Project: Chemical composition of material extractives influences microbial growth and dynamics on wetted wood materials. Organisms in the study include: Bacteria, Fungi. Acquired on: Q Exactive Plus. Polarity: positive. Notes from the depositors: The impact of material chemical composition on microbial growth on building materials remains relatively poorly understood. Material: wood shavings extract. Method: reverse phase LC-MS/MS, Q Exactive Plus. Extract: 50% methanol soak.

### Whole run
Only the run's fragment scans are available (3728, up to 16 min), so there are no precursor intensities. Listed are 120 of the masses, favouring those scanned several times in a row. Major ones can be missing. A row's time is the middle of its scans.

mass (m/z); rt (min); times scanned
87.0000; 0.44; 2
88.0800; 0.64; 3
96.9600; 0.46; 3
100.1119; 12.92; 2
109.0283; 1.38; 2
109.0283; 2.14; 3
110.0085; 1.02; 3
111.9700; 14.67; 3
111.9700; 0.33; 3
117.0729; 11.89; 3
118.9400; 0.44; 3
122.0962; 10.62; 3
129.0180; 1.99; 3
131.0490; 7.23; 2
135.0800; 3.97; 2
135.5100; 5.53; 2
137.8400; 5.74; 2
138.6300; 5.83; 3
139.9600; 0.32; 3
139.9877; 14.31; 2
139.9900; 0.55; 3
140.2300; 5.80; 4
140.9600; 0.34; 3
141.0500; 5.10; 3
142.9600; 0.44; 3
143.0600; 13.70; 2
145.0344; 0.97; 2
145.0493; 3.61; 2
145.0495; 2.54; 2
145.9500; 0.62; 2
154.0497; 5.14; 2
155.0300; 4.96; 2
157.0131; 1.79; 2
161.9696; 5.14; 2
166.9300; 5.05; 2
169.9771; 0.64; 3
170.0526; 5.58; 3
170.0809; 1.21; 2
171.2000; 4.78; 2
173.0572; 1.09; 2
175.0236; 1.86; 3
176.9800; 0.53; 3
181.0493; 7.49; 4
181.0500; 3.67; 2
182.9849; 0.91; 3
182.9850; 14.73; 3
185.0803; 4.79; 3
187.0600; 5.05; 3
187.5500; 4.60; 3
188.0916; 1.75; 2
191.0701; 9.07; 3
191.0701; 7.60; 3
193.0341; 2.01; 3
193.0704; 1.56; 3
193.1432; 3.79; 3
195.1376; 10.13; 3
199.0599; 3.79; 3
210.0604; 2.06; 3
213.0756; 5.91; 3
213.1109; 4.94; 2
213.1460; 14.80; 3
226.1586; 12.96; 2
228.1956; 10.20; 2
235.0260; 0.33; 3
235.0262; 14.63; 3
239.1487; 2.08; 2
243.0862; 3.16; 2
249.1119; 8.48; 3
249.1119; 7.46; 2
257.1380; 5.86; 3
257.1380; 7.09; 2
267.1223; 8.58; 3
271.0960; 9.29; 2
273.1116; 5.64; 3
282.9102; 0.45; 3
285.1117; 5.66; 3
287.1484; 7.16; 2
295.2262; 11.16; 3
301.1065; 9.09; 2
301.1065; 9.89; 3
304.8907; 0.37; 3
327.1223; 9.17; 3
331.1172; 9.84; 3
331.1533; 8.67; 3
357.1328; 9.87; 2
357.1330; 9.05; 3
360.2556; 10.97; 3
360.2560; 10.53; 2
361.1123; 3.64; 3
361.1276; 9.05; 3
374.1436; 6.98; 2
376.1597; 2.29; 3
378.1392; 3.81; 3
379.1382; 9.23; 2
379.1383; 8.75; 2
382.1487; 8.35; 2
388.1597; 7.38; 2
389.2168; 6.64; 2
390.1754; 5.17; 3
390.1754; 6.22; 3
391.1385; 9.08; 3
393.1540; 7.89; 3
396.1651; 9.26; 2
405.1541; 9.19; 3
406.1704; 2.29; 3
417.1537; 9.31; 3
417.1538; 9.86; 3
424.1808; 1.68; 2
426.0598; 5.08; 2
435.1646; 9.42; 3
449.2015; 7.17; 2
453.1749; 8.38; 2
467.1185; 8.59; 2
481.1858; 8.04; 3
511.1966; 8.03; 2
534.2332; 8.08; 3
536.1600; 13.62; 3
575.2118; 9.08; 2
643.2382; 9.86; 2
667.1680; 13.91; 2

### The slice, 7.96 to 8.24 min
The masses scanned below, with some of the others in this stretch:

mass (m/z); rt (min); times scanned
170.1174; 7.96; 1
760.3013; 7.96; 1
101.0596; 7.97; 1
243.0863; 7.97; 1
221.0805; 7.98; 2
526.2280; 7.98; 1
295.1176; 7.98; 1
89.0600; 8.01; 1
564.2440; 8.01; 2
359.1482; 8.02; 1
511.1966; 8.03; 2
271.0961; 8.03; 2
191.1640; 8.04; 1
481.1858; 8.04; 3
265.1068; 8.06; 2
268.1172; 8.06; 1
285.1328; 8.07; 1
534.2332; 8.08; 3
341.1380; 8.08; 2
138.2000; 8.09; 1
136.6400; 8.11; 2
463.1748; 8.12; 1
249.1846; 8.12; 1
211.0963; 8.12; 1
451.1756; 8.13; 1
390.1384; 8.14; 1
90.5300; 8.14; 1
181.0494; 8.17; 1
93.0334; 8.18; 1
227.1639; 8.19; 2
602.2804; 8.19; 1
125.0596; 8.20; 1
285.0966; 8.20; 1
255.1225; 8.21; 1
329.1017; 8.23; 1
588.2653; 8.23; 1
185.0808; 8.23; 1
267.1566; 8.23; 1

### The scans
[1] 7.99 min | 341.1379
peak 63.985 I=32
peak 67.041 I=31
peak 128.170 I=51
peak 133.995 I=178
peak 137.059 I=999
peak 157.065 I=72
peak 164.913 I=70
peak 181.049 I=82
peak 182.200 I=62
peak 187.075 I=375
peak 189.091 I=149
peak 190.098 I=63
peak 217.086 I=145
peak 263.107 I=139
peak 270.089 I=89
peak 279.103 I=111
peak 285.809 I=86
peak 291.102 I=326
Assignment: Ion formula C20H21O5+; adduct and structure open.
Fragment ions:
291.102: C19H15O3+
279.103: C18H15O3+ (C2H6O2 lost)
263.107: C18H15O2+ (C2H6O3 lost)
217.086: C13H13O3+
189.091: C12H13O2+
187.075: C12H11O2+
181.049: C9H9O4+
157.065: C11H9O+
137.059: C8H9O2+

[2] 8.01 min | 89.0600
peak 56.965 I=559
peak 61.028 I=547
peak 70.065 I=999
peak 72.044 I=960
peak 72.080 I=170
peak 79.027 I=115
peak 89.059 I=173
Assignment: Losses from the precursor: C2H4 to 61.028. Small ions: 61.028 C2H5O2+. No formula scored well. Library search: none.

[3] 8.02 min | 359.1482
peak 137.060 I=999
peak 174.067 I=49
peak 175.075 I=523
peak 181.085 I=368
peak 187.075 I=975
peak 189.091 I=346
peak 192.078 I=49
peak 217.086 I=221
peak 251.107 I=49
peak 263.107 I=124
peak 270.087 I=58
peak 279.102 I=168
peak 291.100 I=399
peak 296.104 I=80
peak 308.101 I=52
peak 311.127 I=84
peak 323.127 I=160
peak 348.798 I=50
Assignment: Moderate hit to pinoresinol, COc1cc(C2OCC3C(c4ccc(O)c(OC)c4)OCC23)ccc1O; C20H22O6 as [M+H]+. The formula is firmer than the structure.
Fragment ions:
323.127: C20H19O4+ (2 H2O lost)
311.127: C19H19O4+ (CH4O2 lost)
291.100: C19H15O3+
279.102: C18H15O3+
263.107: C18H15O2+
251.107: C17H15O2+
217.086: C13H13O3+
189.091: C12H13O2+
187.075: C12H11O2+
175.075: C11H11O2+
137.060: C8H9O2+

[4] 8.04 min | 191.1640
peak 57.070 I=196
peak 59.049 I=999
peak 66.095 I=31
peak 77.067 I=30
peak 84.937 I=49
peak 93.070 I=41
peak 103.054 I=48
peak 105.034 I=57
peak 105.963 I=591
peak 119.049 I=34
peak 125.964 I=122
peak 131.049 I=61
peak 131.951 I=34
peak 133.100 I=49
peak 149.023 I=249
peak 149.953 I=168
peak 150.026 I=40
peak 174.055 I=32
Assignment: Likely formula C10H22O3 ([M+H]+, ion C10H23O3+). Class: Organooxygen compounds.
Possible structures for C10H22O3 [M+H]+ (probability):
1-(1-butoxypropan-2-yloxy)propan-2-ol, CCCCOCC(C)OCC(C)O, p=20%
2-(2-butoxypropoxy)propan-1-ol, CCCCOC(C)COC(C)CO, p=4%
none of these, p=76%
Fragment ions:
93.070: C7H9+
59.049: C3H7O+
57.070: C4H9+

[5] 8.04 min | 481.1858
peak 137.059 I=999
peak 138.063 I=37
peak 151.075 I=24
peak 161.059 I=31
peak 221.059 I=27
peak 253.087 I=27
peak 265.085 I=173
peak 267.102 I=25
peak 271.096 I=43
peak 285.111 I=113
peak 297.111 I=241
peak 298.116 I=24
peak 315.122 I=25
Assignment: Ion formula probably C27H29O8+.
Fragment ions:
297.111: C18H17O4+
285.111: C17H17O4+
271.096: C16H15O4+
265.085: C17H13O3+
137.059: C8H9O2+

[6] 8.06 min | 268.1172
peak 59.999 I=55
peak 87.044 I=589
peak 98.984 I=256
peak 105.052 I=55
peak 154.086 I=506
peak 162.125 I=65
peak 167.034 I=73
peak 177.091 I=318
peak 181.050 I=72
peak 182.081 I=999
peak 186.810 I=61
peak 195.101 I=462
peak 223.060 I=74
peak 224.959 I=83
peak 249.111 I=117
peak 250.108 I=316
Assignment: Likely formula C13H17NO5 ([M+H]+, ion C13H18NO5+).
Possible structures for C13H17NO5 [M+H]+ (probability):
O=C(CCCO)NC(Cc1ccc(O)cc1)C(=O)O, p=10%
5-[2-(3,4-dihydroxyphenyl)ethylamino]-5-oxopentanoic acid, O=C(O)CCCC(=O)NCCc1ccc(O)c(O)c1 (in silico), p=5%
none of these, p=85%
Fragment ions:
250.108: C13H16NO4+ (H2O lost)
223.060: C11H11O5+ (C2H7N lost)
195.101: C11H15O3+ (C2H3NO2 lost)
182.081: C9H12NO3+ (C4H6O2 lost)
181.050: C9H9O4+ (C4H9NO lost)
177.091: C11H13O2+ (C2H5NO3 lost)
167.034: C8H7O4+
154.086: C8H12NO2+
87.044: C4H7O2+

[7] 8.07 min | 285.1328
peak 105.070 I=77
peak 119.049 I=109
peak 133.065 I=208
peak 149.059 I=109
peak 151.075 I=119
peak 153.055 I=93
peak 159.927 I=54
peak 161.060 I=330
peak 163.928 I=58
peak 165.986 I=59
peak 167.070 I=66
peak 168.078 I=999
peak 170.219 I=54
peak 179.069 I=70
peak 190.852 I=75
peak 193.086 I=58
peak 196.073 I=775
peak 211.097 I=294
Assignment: Likely formula C14H20O6 ([M+H]+, ion C14H21O6+).
Fragment ions:
211.097: C11H15O4+ (C3H6O2 lost)
196.073: C10H12O4+•
193.086: C11H13O3+ (C3H8O3 lost)
179.069: C10H11O3+
168.078: C9H12O3+•
167.070: C9H11O3+
153.055: C8H9O3+
151.075: C9H11O2+
149.059: C9H9O2+
133.065: C9H9O+
119.049: C8H7O+
105.070: C8H9+

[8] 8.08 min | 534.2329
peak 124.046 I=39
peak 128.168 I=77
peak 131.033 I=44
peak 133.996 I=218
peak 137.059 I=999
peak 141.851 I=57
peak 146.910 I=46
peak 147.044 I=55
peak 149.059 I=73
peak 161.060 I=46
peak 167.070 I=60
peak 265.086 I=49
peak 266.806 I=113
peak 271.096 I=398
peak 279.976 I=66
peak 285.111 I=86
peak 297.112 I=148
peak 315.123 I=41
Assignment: Likely formula C27H32O10 ([M+NH4]+, ion C27H36NO10+). Class: Dibenzylbutane lignans.
Possible structures for C27H32O10 [M+NH4]+ (probability):
COc1cc(C(O)C(CO)Oc2ccc(C(O)C(CO)c3ccc(O)c(OC)c3)cc2OC)ccc1O, p=44%
COc1cc(C(O)C(CO)Oc2ccc(C(O)C(CO)Oc3ccccc3OC)cc2OC)ccc1O, p=6%
none of these, p=50%
Fragment ions:
315.123: C18H19O5+
297.112: C18H17O4+
285.111: C17H17O4+
271.096: C16H15O4+
265.086: C17H13O3+
167.070: C9H11O3+
161.060: C10H9O2+
149.059: C9H9O2+
147.044: C9H7O2+
137.059: C8H9O2+
131.033: C5H7O4+

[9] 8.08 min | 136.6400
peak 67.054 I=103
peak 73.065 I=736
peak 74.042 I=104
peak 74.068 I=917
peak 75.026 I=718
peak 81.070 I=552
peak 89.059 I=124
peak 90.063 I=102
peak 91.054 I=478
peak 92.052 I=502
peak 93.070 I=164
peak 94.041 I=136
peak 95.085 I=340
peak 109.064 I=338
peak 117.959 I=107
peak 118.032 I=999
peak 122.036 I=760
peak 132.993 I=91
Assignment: No formula scored well. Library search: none.

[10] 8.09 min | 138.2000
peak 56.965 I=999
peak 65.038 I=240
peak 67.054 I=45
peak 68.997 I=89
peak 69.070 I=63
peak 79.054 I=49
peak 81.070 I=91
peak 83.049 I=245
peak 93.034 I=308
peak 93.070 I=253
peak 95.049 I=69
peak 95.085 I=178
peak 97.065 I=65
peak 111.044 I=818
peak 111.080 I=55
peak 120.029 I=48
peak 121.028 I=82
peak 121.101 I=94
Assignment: No formula scored well. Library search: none.

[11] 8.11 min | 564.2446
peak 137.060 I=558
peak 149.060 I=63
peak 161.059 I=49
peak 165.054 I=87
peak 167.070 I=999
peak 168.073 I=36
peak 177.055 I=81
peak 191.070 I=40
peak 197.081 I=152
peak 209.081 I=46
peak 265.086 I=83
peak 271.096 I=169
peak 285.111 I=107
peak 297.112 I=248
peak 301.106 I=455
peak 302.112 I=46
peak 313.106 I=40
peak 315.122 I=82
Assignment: Likely formula C28H34O11 ([M+NH4]+, ion C28H38NO11+).
Fragment ions:
315.122: C18H19O5+
313.106: C18H17O5+
301.106: C17H17O5+
297.112: C18H17O4+
285.111: C17H17O4+
271.096: C16H15O4+
265.086: C17H13O3+
209.081: C11H13O4+
197.081: C10H13O4+
177.055: C10H9O3+
167.070: C9H11O3+
165.054: C9H9O3+
161.059: C10H9O2+
149.060: C9H9O2+
137.060: C8H9O2+

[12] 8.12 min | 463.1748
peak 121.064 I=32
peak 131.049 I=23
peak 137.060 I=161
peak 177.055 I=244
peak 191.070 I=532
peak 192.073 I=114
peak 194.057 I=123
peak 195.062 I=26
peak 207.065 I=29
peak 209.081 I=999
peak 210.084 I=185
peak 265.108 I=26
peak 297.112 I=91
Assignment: Ion formula probably C27H27O7+. This ion alone may not settle the call.
Fragment ions:
297.112: C18H17O4+
209.081: C11H13O4+
194.057: C10H10O4+•
191.070: C11H11O3+
177.055: C10H9O3+
137.060: C8H9O2+

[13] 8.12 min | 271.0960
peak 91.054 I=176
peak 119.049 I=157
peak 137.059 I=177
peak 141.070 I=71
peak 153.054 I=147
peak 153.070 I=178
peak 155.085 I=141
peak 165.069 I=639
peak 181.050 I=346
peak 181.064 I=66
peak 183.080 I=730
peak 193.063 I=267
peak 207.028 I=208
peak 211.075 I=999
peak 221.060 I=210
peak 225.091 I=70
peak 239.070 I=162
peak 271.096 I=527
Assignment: Ion formula C16H15O4+; adduct and structure open. Possibly formed in the source.
Fragment ions:
271.096: precursor
239.070: C15H11O3+ (CH4O lost)
225.091: C15H13O2+ (CH2O2 lost)
221.060: C15H9O2+
211.075: C14H11O2+ (C2H4O2 lost)
193.063: C14H9O+ (C2H6O3 lost)
183.080: C13H11O+ (C3H4O3 lost)
181.064: C13H9O+ (C3H6O3 lost)
181.050: C9H9O4+ (C7H6 lost)
165.069: C13H9+
155.085: C12H11+
153.070: C12H9+
153.054: C8H9O3+
141.070: C11H9+
137.059: C8H9O2+
119.049: C8H7O+
91.054: C7H7+

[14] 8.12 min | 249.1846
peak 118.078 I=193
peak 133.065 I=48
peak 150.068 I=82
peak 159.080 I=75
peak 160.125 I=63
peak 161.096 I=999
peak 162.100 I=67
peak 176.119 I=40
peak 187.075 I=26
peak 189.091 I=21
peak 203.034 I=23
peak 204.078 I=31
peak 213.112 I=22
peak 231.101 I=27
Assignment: Likely formula C16H24O2 ([M+H]+, ion C16H25O2+).
Fragment ions:
161.096: C11H13O+ (C5H12O lost)
133.065: C9H9O+
118.078: C9H10+•

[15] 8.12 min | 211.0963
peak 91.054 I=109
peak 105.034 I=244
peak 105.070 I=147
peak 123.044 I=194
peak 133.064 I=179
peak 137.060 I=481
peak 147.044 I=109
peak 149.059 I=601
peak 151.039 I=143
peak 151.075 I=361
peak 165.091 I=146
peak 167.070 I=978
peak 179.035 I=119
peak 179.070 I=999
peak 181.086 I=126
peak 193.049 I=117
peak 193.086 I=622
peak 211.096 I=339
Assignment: Ion formula C11H15O4+; adduct and structure open.
Fragment ions:
211.096: precursor
193.086: C11H13O3+ (H2O lost)
181.086: C10H13O3+ (CH2O lost)
179.070: C10H11O3+ (CH4O lost)
167.070: C9H11O3+ (C2H4O lost)
165.091: C10H13O2+ (CH2O2 lost)
151.075: C9H11O2+ (C2H4O2 lost)
151.039: C8H7O3+ (C3H8O lost)
149.059: C9H9O2+ (C2H6O2 lost)
147.044: C9H7O2+
137.060: C8H9O2+ (C3H6O2 lost)
133.064: C9H9O+ (C2H6O3 lost)
123.044: C7H7O2+ (C4H8O2 lost)
105.070: C8H9+
105.034: C7H5O+
91.054: C7H7+

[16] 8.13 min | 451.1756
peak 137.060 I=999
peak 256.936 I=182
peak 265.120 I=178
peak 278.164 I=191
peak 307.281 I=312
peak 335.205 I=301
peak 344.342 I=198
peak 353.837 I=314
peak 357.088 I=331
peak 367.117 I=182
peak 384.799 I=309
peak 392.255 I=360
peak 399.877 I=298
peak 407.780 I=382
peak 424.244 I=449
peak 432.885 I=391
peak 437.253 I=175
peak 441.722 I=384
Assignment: Ion formula probably C26H27O7+. This scan alone may not settle the call. Some main peaks are unassigned, so the spectrum may be mixed.

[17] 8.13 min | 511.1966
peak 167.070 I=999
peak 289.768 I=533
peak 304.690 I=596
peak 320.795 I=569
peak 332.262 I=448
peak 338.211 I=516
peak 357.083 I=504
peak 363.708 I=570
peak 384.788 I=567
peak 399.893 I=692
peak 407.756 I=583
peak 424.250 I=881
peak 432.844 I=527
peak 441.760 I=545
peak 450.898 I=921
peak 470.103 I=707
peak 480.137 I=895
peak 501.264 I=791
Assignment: Ion formula probably C28H31O9+. This scan alone may not settle the call. Some main peaks are unassigned, so the spectrum may be mixed.

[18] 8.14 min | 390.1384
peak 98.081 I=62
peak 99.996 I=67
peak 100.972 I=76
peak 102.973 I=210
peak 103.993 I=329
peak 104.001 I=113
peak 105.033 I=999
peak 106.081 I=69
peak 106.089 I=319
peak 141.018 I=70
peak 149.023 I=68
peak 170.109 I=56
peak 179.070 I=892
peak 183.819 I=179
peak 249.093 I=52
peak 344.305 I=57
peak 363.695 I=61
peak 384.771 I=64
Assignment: Ion formula C16H24NO10+; adduct and structure open.
Fragment ions:
179.070: C10H11O3+
149.023: C8H5O3+
141.018: C6H5O4+
105.033: C7H5O+

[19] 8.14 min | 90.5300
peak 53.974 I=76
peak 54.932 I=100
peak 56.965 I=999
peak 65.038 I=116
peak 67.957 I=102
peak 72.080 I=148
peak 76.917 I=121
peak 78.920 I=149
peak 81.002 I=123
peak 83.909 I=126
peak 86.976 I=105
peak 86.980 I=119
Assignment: No formula scored well. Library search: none.

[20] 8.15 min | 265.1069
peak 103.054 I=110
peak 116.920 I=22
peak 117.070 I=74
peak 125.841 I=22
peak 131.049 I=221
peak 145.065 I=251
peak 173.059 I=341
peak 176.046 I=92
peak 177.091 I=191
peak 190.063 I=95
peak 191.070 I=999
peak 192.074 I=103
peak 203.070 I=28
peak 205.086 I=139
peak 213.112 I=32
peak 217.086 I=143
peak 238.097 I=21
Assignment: Ion formula C14H17O5+; adduct and structure open.
Possible structures for C14H16O5 [M+H]+ (probability):
COC(=O)C=CC=Cc1cc(OC)c(O)c(OC)c1, p=20%
[2,6-dimethoxy-4-[(E)-3-oxobut-1-enyl]phenyl] acetate, COc1cc(C=CC(C)=O)cc(OC)c1OC(C)=O, p=10%
none of these, p=70%
Fragment ions:
217.086: C13H13O3+ (CH4O2 lost)
205.086: C12H13O3+ (C2H4O2 lost)
191.070: C11H11O3+ (C3H6O2 lost)
177.091: C11H13O2+ (C3H4O3 lost)
173.059: C11H9O2+ (C3H8O3 lost)
145.065: C10H9O+
131.049: C9H7O+
117.070: C9H9+
103.054: C8H7+

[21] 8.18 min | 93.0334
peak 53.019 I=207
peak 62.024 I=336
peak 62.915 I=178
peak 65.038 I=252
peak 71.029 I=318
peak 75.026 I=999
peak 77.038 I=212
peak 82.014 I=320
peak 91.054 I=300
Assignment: Ion formula probably C6H5O+. This ion alone may not settle the call.

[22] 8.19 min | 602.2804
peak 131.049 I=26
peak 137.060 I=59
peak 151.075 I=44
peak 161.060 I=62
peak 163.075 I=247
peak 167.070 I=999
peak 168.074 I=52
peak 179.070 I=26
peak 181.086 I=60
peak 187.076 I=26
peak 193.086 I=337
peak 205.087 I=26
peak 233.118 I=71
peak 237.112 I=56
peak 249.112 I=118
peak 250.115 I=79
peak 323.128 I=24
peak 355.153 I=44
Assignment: Tentatively COc1cc(CC(CO)C(COC2OC(CO)C(O)C(O)C2O)Cc2cc(OC)c(O)c(OC)c2)cc(OC)c1O or a related isomer (C28H40O13, [M+NH4]+). Class: Lignan glycosides.
Possible structures for C28H40O13 [M+NH4]+ (probability):
COc1cc(CC(CO)C(COC2OC(CO)C(O)C(O)C2O)Cc2cc(OC)c(O)c(OC)c2)cc(OC)c1O, p=23%
COCC(Cc1cc(OC)c(O)c(OC)c1)C(COC1OC(CO)C(O)C(O)C1O)Cc1cc(O)c(O)c(OC)c1, p=4%
COc1cc(CC(CO)C(CO)Cc2cc(OC)c(OC3OC(CO)C(O)C(O)C3O)c(OC)c2)cc(OC)c1O, p=3%
none of these, p=70%
Fragment ions:
249.112: C14H17O4+
237.112: C13H17O4+
233.118: C14H17O3+
193.086: C11H13O3+
181.086: C10H13O3+
167.070: C9H11O3+
163.075: C10H11O2+
161.060: C10H9O2+
151.075: C9H11O2+
137.060: C8H9O2+

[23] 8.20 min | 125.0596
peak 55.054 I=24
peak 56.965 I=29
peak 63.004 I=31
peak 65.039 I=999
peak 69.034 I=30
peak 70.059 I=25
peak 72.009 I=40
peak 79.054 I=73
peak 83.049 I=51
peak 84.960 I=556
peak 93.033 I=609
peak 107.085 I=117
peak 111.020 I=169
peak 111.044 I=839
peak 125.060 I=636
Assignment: Tentatively Guaiacol, COc1ccccc1O or a related isomer (C7H8O2, [M+H]+).
Possible structures for C7H8O2 [M+H]+ (probability):
Guaiacol, COc1ccccc1O, p=37%
methyl cyclopenta-1,4-diene-1-carboxylate, COC(=O)C1=CCC=C1, p=5%
none of these, p=58%
Fragment ions:
125.060: precursor
111.044: C6H7O2+ (CH2 lost)
93.033: C6H5O+ (CH4O lost)
83.049: C5H7O+ (C2H2O lost)
79.054: C6H7+ (CH2O2 lost)
65.039: C5H5+ (C2H4O2 lost)

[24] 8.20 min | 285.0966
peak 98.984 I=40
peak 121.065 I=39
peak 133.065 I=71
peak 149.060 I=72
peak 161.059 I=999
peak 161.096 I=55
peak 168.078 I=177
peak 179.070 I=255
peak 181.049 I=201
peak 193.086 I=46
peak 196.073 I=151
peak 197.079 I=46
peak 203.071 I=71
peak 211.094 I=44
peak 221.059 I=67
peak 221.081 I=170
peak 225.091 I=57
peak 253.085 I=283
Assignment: Ion formula probably C13H17O7+.
Fragment ions:
221.081: C12H13O4+ (CH2O2 + H2O lost)
196.073: C10H12O4+•
193.086: C11H13O3+ (C2H4O4 lost)
181.049: C9H9O4+
179.070: C10H11O3+
168.078: C9H12O3+•
161.096: C11H13O+
161.059: C10H9O2+
149.060: C9H9O2+
133.065: C9H9O+

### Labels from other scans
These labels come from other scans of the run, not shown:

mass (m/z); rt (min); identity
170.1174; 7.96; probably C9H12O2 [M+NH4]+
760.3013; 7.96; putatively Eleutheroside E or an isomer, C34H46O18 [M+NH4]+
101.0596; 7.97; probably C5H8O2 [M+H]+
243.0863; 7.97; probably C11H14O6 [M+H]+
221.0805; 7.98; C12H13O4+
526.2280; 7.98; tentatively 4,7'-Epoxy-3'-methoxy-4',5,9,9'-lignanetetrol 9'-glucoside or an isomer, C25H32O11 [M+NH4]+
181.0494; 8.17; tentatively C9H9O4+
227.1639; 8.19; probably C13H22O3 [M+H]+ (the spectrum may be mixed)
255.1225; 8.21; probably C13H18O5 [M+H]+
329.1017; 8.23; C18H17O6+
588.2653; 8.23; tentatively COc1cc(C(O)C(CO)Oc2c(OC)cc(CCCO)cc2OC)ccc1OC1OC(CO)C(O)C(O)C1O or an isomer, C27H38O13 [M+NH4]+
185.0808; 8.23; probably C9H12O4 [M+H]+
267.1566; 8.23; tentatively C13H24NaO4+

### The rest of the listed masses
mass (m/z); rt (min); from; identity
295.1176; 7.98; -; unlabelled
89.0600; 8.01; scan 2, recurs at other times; unlabelled (perhaps background, or a peak's tail)
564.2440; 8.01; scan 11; probably C28H34O11 [M+NH4]+
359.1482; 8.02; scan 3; tentatively pinoresinol or an isomer, C20H22O6 [M+H]+
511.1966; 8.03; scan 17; tentatively C28H31O9+ (the spectrum may be mixed)
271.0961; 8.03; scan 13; C16H15O4+
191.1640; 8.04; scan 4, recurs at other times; probably C10H22O3 [M+H]+ (perhaps background, or a peak's tail)
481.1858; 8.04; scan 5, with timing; probably [M+H-2H2O]+ of the molecule that gives 534.2332 (C27H32O10)
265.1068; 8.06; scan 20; C14H17O5+
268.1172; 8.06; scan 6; probably C13H17NO5 [M+H]+
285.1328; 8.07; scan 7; probably C14H20O6 [M+H]+
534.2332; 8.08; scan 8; probably C27H32O10 [M+NH4]+
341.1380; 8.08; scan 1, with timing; probably [M+H-H2O]+ of the molecule that gives 359.1482 (tentatively pinoresinol or an isomer)
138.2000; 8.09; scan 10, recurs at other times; unlabelled (perhaps background, or a peak's tail)
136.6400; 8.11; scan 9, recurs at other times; unlabelled (perhaps background, or a peak's tail)
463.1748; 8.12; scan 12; tentatively C27H27O7+
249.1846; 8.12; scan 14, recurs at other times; probably C16H24O2 [M+H]+ (perhaps background, or a peak's tail)
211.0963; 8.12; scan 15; C11H15O4+
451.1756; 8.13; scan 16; tentatively C26H27O7+ (the spectrum may be mixed)
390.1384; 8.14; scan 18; C16H24NO10+
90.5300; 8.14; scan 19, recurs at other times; unlabelled (perhaps background, or a peak's tail)
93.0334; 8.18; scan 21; tentatively C6H5O+
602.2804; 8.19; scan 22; tentatively COc1cc(CC(CO)C(COC2OC(CO)C(O)C(O)C2O)Cc2cc(OC)c(O)c(OC)c2)cc(OC)c1O or an isomer, C28H40O13 [M+NH4]+
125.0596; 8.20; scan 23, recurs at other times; tentatively Guaiacol or an isomer, C7H8O2 [M+H]+ (perhaps background, or a peak's tail)
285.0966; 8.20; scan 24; tentatively C13H17O7+

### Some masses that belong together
- At 8.02 min, 2 masses probably come from one molecule, tentatively pinoresinol or an isomer (C20H22O6): 359.1482 [M+H]+ and 341.1380 [M+H-H2O]+.
- At 8.08 min, 2 masses probably come from one molecule, C27H32O10: 534.2332 [M+NH4]+ and 481.1858 [M+H-2H2O]+.